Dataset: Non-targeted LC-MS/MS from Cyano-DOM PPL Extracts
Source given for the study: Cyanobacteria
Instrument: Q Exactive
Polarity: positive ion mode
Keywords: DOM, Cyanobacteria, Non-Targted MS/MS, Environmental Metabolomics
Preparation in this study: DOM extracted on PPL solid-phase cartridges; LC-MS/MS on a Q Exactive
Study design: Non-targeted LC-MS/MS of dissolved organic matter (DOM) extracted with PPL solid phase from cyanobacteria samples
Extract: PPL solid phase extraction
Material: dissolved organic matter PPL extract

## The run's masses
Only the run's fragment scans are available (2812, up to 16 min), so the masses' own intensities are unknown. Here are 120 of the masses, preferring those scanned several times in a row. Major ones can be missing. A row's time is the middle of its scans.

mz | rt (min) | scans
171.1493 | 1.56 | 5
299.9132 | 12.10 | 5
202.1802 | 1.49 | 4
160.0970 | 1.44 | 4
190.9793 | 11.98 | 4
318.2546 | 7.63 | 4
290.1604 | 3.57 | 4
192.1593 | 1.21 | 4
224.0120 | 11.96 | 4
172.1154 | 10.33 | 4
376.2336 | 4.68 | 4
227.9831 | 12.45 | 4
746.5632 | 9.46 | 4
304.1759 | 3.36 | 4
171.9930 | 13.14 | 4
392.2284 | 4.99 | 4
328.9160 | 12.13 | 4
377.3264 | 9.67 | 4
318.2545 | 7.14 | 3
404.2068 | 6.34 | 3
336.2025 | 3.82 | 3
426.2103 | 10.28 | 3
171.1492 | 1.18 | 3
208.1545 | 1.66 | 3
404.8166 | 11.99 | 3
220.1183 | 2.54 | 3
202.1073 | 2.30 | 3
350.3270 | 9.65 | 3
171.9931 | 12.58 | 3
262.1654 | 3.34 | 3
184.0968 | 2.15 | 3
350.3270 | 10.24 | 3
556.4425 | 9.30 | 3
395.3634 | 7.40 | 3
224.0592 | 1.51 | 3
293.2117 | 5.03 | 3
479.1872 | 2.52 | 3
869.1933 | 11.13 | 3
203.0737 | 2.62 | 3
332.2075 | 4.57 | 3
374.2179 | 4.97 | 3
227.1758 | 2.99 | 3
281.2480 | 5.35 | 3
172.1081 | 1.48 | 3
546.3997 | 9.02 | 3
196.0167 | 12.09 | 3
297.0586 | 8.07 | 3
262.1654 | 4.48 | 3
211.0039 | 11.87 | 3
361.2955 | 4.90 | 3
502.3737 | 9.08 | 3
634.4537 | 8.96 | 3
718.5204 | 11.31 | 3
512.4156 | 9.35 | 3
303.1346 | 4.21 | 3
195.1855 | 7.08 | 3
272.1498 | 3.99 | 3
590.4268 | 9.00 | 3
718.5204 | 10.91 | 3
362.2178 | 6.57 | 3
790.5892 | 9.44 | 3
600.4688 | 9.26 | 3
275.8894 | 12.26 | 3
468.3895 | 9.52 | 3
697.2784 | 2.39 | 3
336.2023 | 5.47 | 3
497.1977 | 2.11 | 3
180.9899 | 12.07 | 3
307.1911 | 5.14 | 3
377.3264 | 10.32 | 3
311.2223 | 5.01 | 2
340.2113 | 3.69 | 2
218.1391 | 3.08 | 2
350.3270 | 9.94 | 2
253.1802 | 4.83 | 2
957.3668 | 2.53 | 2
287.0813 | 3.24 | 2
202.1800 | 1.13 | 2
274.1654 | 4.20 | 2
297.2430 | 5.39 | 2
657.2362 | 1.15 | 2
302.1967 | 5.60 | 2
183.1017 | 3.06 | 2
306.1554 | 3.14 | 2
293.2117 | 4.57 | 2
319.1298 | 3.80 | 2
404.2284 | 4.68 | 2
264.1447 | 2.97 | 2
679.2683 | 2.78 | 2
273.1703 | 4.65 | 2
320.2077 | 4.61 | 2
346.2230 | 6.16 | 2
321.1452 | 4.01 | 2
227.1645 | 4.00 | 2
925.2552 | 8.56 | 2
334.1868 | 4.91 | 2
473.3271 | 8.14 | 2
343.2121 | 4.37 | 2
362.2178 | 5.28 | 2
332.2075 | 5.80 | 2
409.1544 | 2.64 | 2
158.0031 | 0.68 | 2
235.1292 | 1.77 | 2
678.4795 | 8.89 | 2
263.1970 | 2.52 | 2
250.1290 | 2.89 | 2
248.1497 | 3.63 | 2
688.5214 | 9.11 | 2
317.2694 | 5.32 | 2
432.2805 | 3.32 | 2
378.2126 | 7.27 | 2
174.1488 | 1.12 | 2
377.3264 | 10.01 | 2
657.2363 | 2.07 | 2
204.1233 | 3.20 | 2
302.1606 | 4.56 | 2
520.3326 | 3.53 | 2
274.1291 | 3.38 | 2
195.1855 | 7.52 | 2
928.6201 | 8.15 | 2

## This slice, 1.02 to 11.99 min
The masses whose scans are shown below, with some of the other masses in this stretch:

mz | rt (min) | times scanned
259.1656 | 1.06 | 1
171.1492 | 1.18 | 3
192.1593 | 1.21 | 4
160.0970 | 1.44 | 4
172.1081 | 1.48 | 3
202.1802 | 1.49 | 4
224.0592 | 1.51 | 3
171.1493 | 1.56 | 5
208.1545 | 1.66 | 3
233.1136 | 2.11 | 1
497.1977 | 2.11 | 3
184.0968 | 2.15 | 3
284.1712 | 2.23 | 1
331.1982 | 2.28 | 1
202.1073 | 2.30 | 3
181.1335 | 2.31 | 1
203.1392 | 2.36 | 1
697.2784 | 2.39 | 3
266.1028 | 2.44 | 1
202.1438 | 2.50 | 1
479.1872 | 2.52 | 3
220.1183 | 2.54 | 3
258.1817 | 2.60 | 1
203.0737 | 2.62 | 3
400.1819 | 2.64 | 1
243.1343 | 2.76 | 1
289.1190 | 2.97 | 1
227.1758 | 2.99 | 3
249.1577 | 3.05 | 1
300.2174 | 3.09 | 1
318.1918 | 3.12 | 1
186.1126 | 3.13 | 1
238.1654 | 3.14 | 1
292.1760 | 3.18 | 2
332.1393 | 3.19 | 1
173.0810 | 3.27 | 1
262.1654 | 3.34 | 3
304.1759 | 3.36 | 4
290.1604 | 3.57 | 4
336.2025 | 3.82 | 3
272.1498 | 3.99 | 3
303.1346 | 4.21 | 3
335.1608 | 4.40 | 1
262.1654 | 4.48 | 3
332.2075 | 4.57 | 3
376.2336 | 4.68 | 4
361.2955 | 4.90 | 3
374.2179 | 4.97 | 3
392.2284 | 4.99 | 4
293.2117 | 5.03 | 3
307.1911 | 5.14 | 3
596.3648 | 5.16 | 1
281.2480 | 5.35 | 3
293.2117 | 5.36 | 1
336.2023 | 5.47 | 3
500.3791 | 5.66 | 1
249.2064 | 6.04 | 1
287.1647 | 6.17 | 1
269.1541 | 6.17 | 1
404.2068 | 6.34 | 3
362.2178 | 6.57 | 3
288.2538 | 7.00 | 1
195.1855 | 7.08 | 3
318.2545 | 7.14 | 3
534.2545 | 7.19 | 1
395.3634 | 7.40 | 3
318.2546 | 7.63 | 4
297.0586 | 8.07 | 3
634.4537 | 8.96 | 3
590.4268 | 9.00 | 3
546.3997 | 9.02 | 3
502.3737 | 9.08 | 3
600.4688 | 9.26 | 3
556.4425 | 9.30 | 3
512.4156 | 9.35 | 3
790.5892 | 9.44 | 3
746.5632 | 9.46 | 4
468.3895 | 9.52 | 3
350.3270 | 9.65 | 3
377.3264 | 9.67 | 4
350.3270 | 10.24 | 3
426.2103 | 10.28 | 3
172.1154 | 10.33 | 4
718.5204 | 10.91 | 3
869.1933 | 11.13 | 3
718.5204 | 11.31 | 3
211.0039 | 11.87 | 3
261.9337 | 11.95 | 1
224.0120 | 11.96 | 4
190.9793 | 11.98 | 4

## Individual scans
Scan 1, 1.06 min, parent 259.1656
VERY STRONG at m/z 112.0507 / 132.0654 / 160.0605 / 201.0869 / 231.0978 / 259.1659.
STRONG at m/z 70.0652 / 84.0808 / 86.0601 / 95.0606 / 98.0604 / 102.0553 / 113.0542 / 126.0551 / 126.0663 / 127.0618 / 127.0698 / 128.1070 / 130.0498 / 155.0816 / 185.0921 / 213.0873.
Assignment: Best ion formula, uncertain: C12H23N2O4+. (p = 0.63).
Peak assignments:
  m/z 259.1659 precursor
  m/z 201.0869 C8H13N2O4+
  m/z 185.0921 C8H13N2O3+
  m/z 160.0605 C6H10NO4+
  m/z 155.0816 C7H11N2O2+
  m/z 132.0654 C5H10NO3+
  m/z 130.0498 C5H8NO3+
  m/z 128.1070 C7H14NO+
  m/z 126.0551 C6H8NO2+
  m/z 102.0553 C4H8NO2+
  m/z 98.0604 C5H8NO+
  m/z 95.0606 C5H7N2+
  m/z 86.0601 C4H8NO+
  m/z 84.0808 C5H10N+
  m/z 70.0652 C4H8N+

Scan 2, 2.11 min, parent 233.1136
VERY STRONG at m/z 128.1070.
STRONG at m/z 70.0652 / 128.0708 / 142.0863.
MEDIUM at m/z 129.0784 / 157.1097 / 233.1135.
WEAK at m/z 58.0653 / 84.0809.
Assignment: Best ion formula, uncertain: C9H17N2O5+. (p = 0.61).
Structure candidates for C9H16N2O5 [M+H]+, most likely first:
  0.10 4-nitrooxybutyl (2S)-pyrrolidine-2-carboxylate, O=C(OCCCCO[N+](=O)[O-])C1CCCN1
  0.90 not listed
Peak assignments:
  m/z 233.1135 precursor
  m/z 142.0863 C7H12NO2+
  m/z 128.1070 C7H14NO+
  m/z 128.0708 C6H10NO2+
  m/z 70.0652 C4H8N+

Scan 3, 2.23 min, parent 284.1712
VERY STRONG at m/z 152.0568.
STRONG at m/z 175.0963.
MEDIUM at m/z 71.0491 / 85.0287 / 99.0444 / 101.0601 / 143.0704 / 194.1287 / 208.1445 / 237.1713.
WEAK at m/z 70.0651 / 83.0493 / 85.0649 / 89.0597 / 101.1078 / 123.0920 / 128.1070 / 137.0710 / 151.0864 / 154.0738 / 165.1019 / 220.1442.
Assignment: Unknown.

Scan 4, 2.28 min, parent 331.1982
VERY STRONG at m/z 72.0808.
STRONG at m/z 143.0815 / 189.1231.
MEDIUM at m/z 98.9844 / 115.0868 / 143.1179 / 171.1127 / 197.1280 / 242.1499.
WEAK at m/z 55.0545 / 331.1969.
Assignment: Likely formula C14H26N4O5 ([M+H]+, ion C14H27N4O5+). (p = 0.99). Class: Polypeptides.
Structure candidates for C14H26N4O5 [M+H]+, most likely first:
  0.13 CC(N)C(=O)NC(C)C(=O)NC(C(=O)NC(C)C(=O)O)C(C)C (in silico)
  0.87 not listed
Peak assignments:
  m/z 331.1969 precursor
  m/z 242.1499 C11H20N3O3+
  m/z 197.1280 C10H17N2O2+
  m/z 189.1231 C8H17N2O3+
  m/z 171.1127 C8H15N2O2+
  m/z 143.1179 C7H15N2O+
  m/z 143.0815 C6H11N2O2+
  m/z 115.0868 C5H11N2O+
  m/z 72.0808 C4H10N+

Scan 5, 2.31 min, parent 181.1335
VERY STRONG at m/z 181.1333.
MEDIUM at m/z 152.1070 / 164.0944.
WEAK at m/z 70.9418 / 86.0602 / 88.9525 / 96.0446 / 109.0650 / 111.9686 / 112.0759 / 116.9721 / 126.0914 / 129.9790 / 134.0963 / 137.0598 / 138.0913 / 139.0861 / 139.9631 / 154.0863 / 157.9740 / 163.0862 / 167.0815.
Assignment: Best ion formula, uncertain: C10H17N2O+.

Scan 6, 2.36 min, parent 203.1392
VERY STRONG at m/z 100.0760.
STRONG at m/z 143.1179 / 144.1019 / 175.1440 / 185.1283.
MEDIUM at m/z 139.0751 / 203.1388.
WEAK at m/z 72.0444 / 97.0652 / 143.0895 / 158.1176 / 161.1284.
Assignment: Likely formula C9H18N2O3 ([M+H]+, ion C9H19N2O3+). (p = 0.77).
Peak assignments:
  m/z 203.1388 precursor
  m/z 185.1283 C9H17N2O2+
  m/z 175.1440 C8H19N2O2+
  m/z 144.1019 C7H14NO2+
  m/z 143.1179 C7H15N2O+
  m/z 139.0751 C8H11O2+
  m/z 100.0760 C5H10NO+

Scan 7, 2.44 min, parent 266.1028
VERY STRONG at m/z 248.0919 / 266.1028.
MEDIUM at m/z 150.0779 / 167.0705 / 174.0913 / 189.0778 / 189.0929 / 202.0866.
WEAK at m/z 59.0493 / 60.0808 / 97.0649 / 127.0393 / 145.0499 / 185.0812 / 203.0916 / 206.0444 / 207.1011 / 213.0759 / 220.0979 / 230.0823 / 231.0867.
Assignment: The ion is C13H16NO5+. (p = 0.99).
Structure candidates for C13H15NO5 [M+H]+, most likely first:
  0.33 CC12C=CC3(O1)C(C(=O)N1CCCOC13)C2C(=O)O
  0.07 Pyranterrone F, CCCC=Cc1oc2c(c(=O)c1O)C(=O)NC2CO
  0.60 not listed
Peak assignments:
  m/z 266.1028 precursor
  m/z 248.0919 C13H14NO4+
  m/z 202.0866 C12H12NO2+
  m/z 174.0913 C11H12NO+
  m/z 167.0705 C9H11O3+

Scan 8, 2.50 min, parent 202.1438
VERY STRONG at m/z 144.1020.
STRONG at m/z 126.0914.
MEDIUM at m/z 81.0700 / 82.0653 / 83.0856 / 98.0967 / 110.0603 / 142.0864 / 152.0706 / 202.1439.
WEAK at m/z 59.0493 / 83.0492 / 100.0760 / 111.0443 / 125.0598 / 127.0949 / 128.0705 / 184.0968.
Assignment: Likely formula C10H19NO3 ([M+H]+, ion C10H20NO3+). (p = 0.84).
Peak assignments:
  m/z 202.1439 precursor
  m/z 144.1020 C7H14NO2+
  m/z 142.0864 C7H12NO2+
  m/z 126.0914 C7H12NO+
  m/z 110.0603 C6H8NO+
  m/z 98.0967 C6H12N+
  m/z 83.0856 C6H11+
  m/z 82.0653 C5H8N+
  m/z 81.0700 C6H9+

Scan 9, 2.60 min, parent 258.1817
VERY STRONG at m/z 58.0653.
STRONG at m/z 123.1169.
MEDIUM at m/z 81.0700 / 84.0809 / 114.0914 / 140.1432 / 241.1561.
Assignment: The ion is C12H24N3O3+. (p = 0.92).
Peak assignments:
  m/z 140.1432 C9H18N+
  m/z 123.1169 C9H15+
  m/z 114.0914 C6H12NO+
  m/z 84.0809 C5H10N+
  m/z 81.0700 C6H9+
  m/z 58.0653 C3H8N+

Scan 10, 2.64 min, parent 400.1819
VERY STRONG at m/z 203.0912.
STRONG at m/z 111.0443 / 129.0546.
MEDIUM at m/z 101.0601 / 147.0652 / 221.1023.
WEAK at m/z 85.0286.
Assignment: Likely formula C15H26O11 ([M+NH4]+, ion C15H30NO11+). (p = 1.00).
Peak assignments:
  m/z 221.1023 C9H17O6+
  m/z 203.0912 C9H15O5+
  m/z 147.0652 C6H11O4+
  m/z 129.0546 C6H9O3+
  m/z 111.0443 C6H7O2+
  m/z 101.0601 C5H9O2+

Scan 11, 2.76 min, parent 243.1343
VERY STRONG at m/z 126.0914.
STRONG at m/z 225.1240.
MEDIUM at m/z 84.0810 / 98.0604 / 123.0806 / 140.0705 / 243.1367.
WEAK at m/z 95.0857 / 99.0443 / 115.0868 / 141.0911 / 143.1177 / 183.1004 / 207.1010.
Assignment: Likely formula C11H18N2O4 ([M+H]+, ion C11H19N2O4+). (p = 0.92).
Structure candidates for C11H18N2O4 [M+H]+, most likely first:
  0.21 4-oxo-4-[3-(2-oxopyrrolidin-1-yl)propylamino]butanoic acid, O=C(O)CCC(=O)NCCCN1CCCC1=O (in silico)
  0.79 not listed
Peak assignments:
  m/z 243.1367 precursor
  m/z 225.1240 C11H17N2O3+
  m/z 140.0705 C7H10NO2+
  m/z 126.0914 C7H12NO+
  m/z 123.0806 C8H11O+
  m/z 98.0604 C5H8NO+
  m/z 84.0810 C5H10N+

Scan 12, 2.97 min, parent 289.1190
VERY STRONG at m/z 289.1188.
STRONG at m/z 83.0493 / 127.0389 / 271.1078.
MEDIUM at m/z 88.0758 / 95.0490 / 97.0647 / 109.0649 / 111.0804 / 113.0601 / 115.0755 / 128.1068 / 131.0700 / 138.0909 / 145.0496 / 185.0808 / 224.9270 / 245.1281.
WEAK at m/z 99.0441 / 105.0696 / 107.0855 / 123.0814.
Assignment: Likely formula C15H16N2O4 ([M+H]+, ion C15H17N2O4+). (p = 0.78).
Peak assignments:
  m/z 289.1188 precursor
  m/z 271.1078 C15H15N2O3+
  m/z 245.1281 C14H17N2O2+
  m/z 185.0808 C9H13O4+
  m/z 145.0496 C6H9O4+
  m/z 138.0909 C8H12NO+
  m/z 131.0700 C6H11O3+
  m/z 127.0389 C6H7O3+
  m/z 123.0814 C8H11O+
  m/z 115.0755 C6H11O2+
  m/z 113.0601 C6H9O2+
  m/z 111.0804 C7H11O+
  m/z 109.0649 C7H9O+
  m/z 107.0855 C8H11+
  m/z 105.0696 C8H9+
  m/z 99.0441 C5H7O2+
  m/z 97.0647 C6H9O+
  m/z 95.0490 C6H7O+
  m/z 88.0758 C4H10NO+
  m/z 83.0493 C5H7O+

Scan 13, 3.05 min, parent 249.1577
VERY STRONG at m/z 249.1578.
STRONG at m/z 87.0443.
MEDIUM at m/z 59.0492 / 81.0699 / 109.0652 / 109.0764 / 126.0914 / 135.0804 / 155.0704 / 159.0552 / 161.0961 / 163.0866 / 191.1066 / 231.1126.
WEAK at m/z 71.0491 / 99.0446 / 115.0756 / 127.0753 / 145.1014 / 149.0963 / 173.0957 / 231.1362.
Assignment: Likely formula C12H22N2O2 ([M+Na]+, ion C12H22N2NaO2+). Another ion of the same compound would help confirm this. (p = 0.73).
Peak assignments:
  m/z 249.1578 precursor
  m/z 161.0961 C11H13O+
  m/z 149.0963 C10H13O+
  m/z 145.1014 C11H13+
  m/z 135.0804 C9H11O+
  m/z 127.0753 C7H11O2+
  m/z 126.0914 C7H12NO+
  m/z 115.0756 C6H11O2+
  m/z 109.0764 C6H9N2+
  m/z 109.0652 C7H9O+
  m/z 99.0446 C5H7O2+
  m/z 87.0443 C4H7O2+
  m/z 81.0699 C6H9+
  m/z 71.0491 C4H7O+
  m/z 59.0492 C3H7O+

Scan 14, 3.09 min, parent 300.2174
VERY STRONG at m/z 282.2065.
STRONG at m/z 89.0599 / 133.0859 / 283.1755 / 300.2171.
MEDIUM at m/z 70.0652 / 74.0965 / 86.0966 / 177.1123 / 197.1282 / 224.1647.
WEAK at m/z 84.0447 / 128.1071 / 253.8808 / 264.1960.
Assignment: Likely formula C16H29NO4 ([M+H]+, ion C16H30NO4+). (p = 0.75).
Peak assignments:
  m/z 300.2171 precursor
  m/z 282.2065 C16H28NO3+
  m/z 224.1647 C13H22NO2+
  m/z 86.0966 C5H12N+
  m/z 74.0965 C4H12N+
  m/z 70.0652 C4H8N+

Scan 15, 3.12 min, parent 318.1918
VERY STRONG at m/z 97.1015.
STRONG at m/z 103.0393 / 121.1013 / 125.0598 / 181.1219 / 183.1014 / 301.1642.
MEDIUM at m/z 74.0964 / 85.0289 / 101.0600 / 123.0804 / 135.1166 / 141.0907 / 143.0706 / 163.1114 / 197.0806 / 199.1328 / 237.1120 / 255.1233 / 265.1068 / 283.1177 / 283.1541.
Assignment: Best ion formula, uncertain: C15H28NO6+. (p = 0.89).
Peak assignments:
  m/z 301.1642 C15H25O6+
  m/z 283.1541 C15H23O5+
  m/z 255.1233 C13H19O5+
  m/z 237.1120 C13H17O4+
  m/z 199.1328 C11H19O3+
  m/z 183.1014 C10H15O3+
  m/z 181.1219 C11H17O2+
  m/z 163.1114 C11H15O+
  m/z 143.0706 C7H11O3+
  m/z 141.0907 C8H13O2+
  m/z 135.1166 C10H15+
  m/z 125.0598 C7H9O2+
  m/z 123.0804 C8H11O+
  m/z 121.1013 C9H13+
  m/z 103.0393 C4H7O3+
  m/z 101.0600 C5H9O2+
  m/z 97.1015 C7H13+
  m/z 85.0289 C4H5O2+

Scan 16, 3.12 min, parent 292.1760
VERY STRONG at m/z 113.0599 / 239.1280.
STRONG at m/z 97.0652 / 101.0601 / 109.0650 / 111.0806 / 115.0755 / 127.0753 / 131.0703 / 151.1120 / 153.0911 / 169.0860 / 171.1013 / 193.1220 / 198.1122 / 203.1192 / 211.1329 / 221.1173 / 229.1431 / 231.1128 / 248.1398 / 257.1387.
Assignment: The ion is C13H26NO6+. (p = 0.95).
Peak assignments:
  m/z 257.1387 C13H21O5+
  m/z 239.1280 C13H19O4+
  m/z 229.1431 C12H21O4+
  m/z 221.1173 C13H17O3+
  m/z 211.1329 C12H19O3+
  m/z 198.1122 C10H16NO3+
  m/z 193.1220 C12H17O2+
  m/z 171.1013 C9H15O3+
  m/z 153.0911 C9H13O2+
  m/z 151.1120 C10H15O+
  m/z 131.0703 C6H11O3+
  m/z 127.0753 C7H11O2+
  m/z 115.0755 C6H11O2+
  m/z 113.0599 C6H9O2+
  m/z 111.0806 C7H11O+
  m/z 109.0650 C7H9O+
  m/z 101.0601 C5H9O2+
  m/z 97.0652 C6H9O+

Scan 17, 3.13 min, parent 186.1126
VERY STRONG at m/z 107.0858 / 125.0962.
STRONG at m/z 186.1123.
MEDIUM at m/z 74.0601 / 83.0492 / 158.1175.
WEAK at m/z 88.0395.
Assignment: The ion is C9H16NO3+. (p = 1.00).
Peak assignments:
  m/z 186.1123 precursor
  m/z 158.1175 C8H16NO2+
  m/z 125.0962 C8H13O+
  m/z 107.0858 C8H11+
  m/z 83.0492 C5H7O+
  m/z 74.0601 C3H8NO+

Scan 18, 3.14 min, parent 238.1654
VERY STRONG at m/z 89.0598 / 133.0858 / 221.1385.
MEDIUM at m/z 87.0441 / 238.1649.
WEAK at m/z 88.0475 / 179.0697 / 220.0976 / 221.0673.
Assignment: The ion is C10H24NO5+. (p = 1.00).
Peak assignments:
  m/z 238.1649 precursor
  m/z 221.1385 C10H21O5+
  m/z 133.0858 C6H13O3+
  m/z 89.0598 C4H9O2+
  m/z 87.0441 C4H7O2+

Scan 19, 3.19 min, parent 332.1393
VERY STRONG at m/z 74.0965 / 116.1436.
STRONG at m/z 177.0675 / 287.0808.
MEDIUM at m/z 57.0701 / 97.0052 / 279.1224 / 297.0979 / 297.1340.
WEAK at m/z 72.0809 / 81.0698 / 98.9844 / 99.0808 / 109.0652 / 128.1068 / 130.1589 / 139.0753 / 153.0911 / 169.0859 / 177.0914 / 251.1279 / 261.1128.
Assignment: Precursor loses C2H7N to 287.0808. By mass alone: 116.1436 C7H18N+, 74.0965 C4H12N+, 57.0701 C4H9+.

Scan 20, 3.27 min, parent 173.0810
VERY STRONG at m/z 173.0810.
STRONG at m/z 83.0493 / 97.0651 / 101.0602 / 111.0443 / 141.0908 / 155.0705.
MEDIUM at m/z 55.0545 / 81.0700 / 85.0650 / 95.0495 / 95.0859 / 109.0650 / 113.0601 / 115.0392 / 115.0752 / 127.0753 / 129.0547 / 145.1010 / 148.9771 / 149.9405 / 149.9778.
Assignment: The ion is C8H13O4+. May be an in-source fragment. (p = 0.99).
Peak assignments:
  m/z 173.0810 precursor
  m/z 155.0705 C8H11O3+
  m/z 129.0547 C6H9O3+
  m/z 127.0753 C7H11O2+
  m/z 115.0752 C6H11O2+
  m/z 115.0392 C5H7O3+
  m/z 113.0601 C6H9O2+
  m/z 111.0443 C6H7O2+
  m/z 109.0650 C7H9O+
  m/z 101.0602 C5H9O2+
  m/z 97.0651 C6H9O+
  m/z 95.0859 C7H11+
  m/z 95.0495 C6H7O+
  m/z 85.0650 C5H9O+
  m/z 83.0493 C5H7O+
  m/z 81.0700 C6H9+
  m/z 55.0545 C4H7+

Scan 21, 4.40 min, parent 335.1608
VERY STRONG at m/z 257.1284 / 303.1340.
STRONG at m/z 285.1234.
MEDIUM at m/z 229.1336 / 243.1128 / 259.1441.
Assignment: Likely formula C17H22N2O5 ([M+H]+, ion C17H23N2O5+). (p = 0.98).
Peak assignments:
  m/z 303.1340 C16H19N2O4+
  m/z 285.1234 C16H17N2O3+
  m/z 259.1441 C15H19N2O2+
  m/z 257.1284 C15H17N2O2+
  m/z 243.1128 C14H15N2O2+
  m/z 229.1336 C14H17N2O+

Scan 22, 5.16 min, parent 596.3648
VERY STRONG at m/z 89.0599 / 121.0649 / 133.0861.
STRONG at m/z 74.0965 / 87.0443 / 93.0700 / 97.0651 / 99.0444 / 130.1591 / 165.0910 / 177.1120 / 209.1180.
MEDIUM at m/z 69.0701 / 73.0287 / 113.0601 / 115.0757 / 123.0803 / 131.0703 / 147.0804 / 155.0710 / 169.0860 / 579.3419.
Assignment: The ion is C28H54NO12+. (p = 0.99).
Peak assignments:
  m/z 209.1180 C12H17O3+
  m/z 177.1120 C8H17O4+
  m/z 169.0860 C9H13O3+
  m/z 165.0910 C10H13O2+
  m/z 155.0710 C8H11O3+
  m/z 147.0804 C10H11O+
  m/z 133.0861 C6H13O3+
  m/z 131.0703 C6H11O3+
  m/z 123.0803 C8H11O+
  m/z 121.0649 C8H9O+
  m/z 115.0757 C6H11O2+
  m/z 113.0601 C6H9O2+
  m/z 99.0444 C5H7O2+
  m/z 97.0651 C6H9O+
  m/z 93.0700 C7H9+
  m/z 89.0599 C4H9O2+
  m/z 87.0443 C4H7O2+
  m/z 73.0287 C3H5O2+
  m/z 69.0701 C5H9+

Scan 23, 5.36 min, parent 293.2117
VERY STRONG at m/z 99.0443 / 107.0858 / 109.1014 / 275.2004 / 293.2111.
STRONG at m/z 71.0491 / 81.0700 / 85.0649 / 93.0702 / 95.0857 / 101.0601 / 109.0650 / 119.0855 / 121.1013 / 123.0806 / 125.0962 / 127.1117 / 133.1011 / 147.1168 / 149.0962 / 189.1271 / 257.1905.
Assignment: Tentatively the lipid FA 18:4;O (C18H28O3, [M+H]+). (p = 0.58).
Peak assignments:
  m/z 293.2111 precursor
  m/z 275.2004 C18H27O2+
  m/z 257.1905 C18H25O+
  m/z 189.1271 C13H17O+
  m/z 149.0962 C10H13O+
  m/z 147.1168 C11H15+
  m/z 133.1011 C10H13+
  m/z 127.1117 C8H15O+
  m/z 125.0962 C8H13O+
  m/z 123.0806 C8H11O+
  m/z 121.1013 C9H13+
  m/z 119.0855 C9H11+
  m/z 109.1014 C8H13+
  m/z 109.0650 C7H9O+
  m/z 107.0858 C8H11+
  m/z 101.0601 C5H9O2+
  m/z 99.0443 C5H7O2+
  m/z 95.0857 C7H11+
  m/z 93.0702 C7H9+
  m/z 85.0649 C5H9O+
  m/z 81.0700 C6H9+
  m/z 71.0491 C4H7O+

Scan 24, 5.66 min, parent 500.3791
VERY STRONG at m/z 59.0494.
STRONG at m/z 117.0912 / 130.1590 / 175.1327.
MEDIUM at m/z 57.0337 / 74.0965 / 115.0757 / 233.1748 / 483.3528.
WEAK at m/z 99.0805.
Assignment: The ion is C24H54NO9+. (p = 0.99).
Peak assignments:
  m/z 483.3528 C24H51O9+
  m/z 233.1748 C12H25O4+
  m/z 175.1327 C9H19O3+
  m/z 117.0912 C6H13O2+
  m/z 115.0757 C6H11O2+
  m/z 59.0494 C3H7O+
  m/z 57.0337 C3H5O+

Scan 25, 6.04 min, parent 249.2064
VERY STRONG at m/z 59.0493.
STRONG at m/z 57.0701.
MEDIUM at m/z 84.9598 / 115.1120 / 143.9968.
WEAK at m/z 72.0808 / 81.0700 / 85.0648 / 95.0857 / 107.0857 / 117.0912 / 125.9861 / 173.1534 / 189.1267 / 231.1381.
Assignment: Likely formula C13H28O4 ([M+H]+, ion C13H29O4+). (p = 0.96).
Structure candidates for C13H28O4 [M+H]+, most likely first:
  0.06 2-[2-(2-butoxypropoxy)propoxy]propan-1-ol, CCCCOC(C)COC(C)COC(C)CO
  0.06 3-[3-(3-butoxypropoxy)propoxy]propan-1-ol, CCCCOCCCOCCCOCCCO
  0.88 not listed
Peak assignments:
  m/z 115.1120 C7H15O+
  m/z 59.0493 C3H7O+
  m/z 57.0701 C4H9+

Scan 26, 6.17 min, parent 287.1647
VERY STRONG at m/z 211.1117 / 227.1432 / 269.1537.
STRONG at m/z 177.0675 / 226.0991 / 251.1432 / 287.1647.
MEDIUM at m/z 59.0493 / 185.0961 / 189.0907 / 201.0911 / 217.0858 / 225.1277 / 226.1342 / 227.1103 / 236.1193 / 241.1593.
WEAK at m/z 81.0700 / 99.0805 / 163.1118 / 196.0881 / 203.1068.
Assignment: The ion is C18H23O3+. (p = 1.00).
Peak assignments:
  m/z 287.1647 precursor
  m/z 269.1537 C18H21O2+
  m/z 251.1432 C18H19O+
  m/z 241.1593 C17H21O+
  m/z 227.1432 C16H19O+
  m/z 226.0991 C15H14O2+•
  m/z 225.1277 C16H17O+
  m/z 217.0858 C13H13O3+
  m/z 211.1117 C15H15O+
  m/z 201.0911 C13H13O2+
  m/z 189.0907 C12H13O2+
  m/z 185.0961 C13H13O+
  m/z 59.0493 C3H7O+

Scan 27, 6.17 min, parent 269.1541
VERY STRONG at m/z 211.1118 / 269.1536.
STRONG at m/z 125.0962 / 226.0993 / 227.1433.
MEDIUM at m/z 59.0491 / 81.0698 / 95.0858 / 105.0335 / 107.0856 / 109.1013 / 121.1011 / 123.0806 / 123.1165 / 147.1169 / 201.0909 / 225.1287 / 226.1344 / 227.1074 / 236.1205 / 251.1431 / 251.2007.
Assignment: The ion is C18H21O2+. (p = 1.00).
Peak assignments:
  m/z 269.1536 precursor
  m/z 251.1431 C18H19O+
  m/z 236.1205 C17H16O+•
  m/z 227.1433 C16H19O+
  m/z 227.1074 C15H15O2+
  m/z 226.1344 C16H18O+•
  m/z 226.0993 C15H14O2+•
  m/z 211.1118 C15H15O+
  m/z 201.0909 C13H13O2+
  m/z 147.1169 C11H15+
  m/z 125.0962 C8H13O+
  m/z 123.1165 C9H15+
  m/z 123.0806 C8H11O+
  m/z 121.1011 C9H13+
  m/z 109.1013 C8H13+
  m/z 107.0856 C8H11+
  m/z 105.0335 C7H5O+
  m/z 95.0858 C7H11+
  m/z 81.0698 C6H9+
  m/z 59.0491 C3H7O+

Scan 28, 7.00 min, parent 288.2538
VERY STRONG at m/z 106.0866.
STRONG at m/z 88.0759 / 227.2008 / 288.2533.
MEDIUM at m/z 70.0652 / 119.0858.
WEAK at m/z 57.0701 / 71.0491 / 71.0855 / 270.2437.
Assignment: C16H33NO3, seen as [M+H]+. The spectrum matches Lauryl diethanolamide, CCCCCCCCCCCC(=O)N(CCO)CCO (MSI level 2). The spectrum does not place double bonds or branches.
Peak assignments:
  m/z 288.2533 precursor
  m/z 270.2437 C16H32NO2+
  m/z 227.2008 C14H27O2+
  m/z 106.0866 C4H12NO2+
  m/z 88.0759 C4H10NO+
  m/z 71.0855 C5H11+
  m/z 70.0652 C4H8N+
  m/z 57.0701 C4H9+

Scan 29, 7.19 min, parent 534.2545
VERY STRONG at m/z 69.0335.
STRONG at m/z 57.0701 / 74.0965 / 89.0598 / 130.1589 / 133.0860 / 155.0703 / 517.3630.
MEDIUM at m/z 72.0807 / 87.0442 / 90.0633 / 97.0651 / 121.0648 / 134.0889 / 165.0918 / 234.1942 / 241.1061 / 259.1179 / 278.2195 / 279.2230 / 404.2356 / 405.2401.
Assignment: The ion is C24H40NO12+. (p = 0.90).
Peak assignments:
  m/z 259.1179 C12H19O6+
  m/z 241.1061 C12H17O5+
  m/z 165.0918 C10H13O2+
  m/z 155.0703 C8H11O3+
  m/z 133.0860 C6H13O3+
  m/z 121.0648 C8H9O+
  m/z 97.0651 C6H9O+
  m/z 89.0598 C4H9O2+
  m/z 87.0442 C4H7O2+
  m/z 69.0335 C4H5O+
  m/z 57.0701 C4H9+

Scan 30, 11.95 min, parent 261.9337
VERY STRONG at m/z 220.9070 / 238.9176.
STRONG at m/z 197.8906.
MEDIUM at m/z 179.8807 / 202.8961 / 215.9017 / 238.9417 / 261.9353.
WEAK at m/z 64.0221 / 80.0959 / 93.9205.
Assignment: Reads as inorganic or metal-containing ion. (p = 0.80)

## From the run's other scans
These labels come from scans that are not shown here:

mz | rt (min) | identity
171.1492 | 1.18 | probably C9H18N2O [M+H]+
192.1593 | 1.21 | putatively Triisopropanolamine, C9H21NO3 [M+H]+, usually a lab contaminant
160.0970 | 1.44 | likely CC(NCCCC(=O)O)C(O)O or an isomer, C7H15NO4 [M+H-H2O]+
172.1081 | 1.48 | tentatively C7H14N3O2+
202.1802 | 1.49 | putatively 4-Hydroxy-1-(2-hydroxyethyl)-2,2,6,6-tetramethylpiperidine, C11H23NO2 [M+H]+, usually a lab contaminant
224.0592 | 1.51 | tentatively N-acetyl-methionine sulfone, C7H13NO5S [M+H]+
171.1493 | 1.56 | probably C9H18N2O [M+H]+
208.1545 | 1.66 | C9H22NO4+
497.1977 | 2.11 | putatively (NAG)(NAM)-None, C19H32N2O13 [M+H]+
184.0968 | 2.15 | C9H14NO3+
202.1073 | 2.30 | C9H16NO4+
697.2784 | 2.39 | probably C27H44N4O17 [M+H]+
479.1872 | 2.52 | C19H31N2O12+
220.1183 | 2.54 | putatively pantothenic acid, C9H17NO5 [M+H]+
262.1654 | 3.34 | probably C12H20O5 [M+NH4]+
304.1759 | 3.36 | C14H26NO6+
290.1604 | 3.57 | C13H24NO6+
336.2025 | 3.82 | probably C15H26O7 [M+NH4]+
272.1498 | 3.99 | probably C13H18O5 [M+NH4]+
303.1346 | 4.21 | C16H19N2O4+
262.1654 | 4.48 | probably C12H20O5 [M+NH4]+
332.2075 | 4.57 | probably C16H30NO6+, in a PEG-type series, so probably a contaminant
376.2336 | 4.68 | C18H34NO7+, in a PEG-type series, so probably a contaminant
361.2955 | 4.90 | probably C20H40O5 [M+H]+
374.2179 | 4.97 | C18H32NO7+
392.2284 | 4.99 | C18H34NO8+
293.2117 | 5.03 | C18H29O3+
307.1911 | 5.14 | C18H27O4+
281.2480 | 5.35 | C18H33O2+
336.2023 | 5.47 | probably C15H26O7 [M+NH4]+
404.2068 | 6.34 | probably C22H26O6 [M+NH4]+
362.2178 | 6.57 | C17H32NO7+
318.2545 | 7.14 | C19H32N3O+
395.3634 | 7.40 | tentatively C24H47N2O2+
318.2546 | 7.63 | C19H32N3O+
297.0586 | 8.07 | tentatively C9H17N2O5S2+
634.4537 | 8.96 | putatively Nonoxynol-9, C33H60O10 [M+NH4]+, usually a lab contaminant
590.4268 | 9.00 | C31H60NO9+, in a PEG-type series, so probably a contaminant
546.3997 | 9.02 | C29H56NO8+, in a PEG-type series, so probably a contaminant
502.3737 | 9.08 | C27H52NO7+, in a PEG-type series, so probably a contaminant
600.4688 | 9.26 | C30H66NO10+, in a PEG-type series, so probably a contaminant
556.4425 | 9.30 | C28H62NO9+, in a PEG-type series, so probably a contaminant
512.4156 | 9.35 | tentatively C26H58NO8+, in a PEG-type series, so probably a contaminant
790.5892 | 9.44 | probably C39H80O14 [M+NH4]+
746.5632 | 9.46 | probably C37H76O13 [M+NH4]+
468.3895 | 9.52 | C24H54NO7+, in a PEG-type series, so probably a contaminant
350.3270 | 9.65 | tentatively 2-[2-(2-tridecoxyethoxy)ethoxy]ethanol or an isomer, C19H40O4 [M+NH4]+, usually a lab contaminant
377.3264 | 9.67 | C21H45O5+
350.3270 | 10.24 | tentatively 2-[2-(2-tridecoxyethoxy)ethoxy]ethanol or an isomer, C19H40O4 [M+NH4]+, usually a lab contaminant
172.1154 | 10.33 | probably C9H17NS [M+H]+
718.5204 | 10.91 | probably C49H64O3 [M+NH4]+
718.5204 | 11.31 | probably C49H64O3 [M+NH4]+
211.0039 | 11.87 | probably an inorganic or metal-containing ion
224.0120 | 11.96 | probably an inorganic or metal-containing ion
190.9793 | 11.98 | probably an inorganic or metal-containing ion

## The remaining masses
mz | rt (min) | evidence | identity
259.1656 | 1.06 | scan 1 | tentatively C12H23N2O4+
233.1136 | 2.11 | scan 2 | tentatively C9H17N2O5+
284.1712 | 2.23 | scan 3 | no label
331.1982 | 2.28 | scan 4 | probably C14H26N4O5 [M+H]+
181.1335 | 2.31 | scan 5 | tentatively C10H17N2O+
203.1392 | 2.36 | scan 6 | probably C9H18N2O3 [M+H]+
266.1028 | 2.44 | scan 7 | C13H16NO5+
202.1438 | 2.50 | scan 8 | probably C10H19NO3 [M+H]+
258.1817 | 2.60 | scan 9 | C12H24N3O3+
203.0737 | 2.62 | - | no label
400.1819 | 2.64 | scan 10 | probably C15H26O11 [M+NH4]+
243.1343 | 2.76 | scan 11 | probably C11H18N2O4 [M+H]+
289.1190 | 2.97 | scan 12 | probably C15H16N2O4 [M+H]+
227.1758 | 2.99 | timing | probably [M+H]+ of the molecule that gives 249.1577 (C12H22N2O2)
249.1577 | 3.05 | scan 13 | probably C12H22N2O2 [M+Na]+
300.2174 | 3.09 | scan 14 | probably C16H29NO4 [M+H]+
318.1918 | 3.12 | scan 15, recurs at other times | tentatively C15H28NO6+ (perhaps background, or a peak's tail)
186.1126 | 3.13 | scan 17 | C9H16NO3+
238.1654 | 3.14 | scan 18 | C10H24NO5+
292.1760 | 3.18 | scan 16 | C13H26NO6+
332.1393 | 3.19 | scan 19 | no label
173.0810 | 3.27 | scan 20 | C8H13O4+
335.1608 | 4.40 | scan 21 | probably C17H22N2O5 [M+H]+
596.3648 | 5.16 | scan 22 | C28H54NO12+, in a PEG-type series, so probably a contaminant
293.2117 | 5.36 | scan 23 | tentatively FA 18:4;O, C18H28O3 [M+H]+
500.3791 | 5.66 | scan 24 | C24H54NO9+
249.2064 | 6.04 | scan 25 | probably C13H28O4 [M+H]+
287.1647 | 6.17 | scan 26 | C18H23O3+
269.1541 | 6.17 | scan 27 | C18H21O2+
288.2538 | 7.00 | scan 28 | putatively Lauryl diethanolamide or an isomer, C16H33NO3 [M+H]+, usually a lab contaminant
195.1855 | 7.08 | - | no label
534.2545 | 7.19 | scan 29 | C24H40NO12+
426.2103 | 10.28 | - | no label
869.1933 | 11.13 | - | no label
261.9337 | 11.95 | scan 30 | probably an inorganic or metal-containing ion

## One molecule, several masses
- At 3.05 min, 2 masses probably come from one molecule, C12H22N2O2: 249.1577 [M+Na]+ and 227.1758 [M+H]+.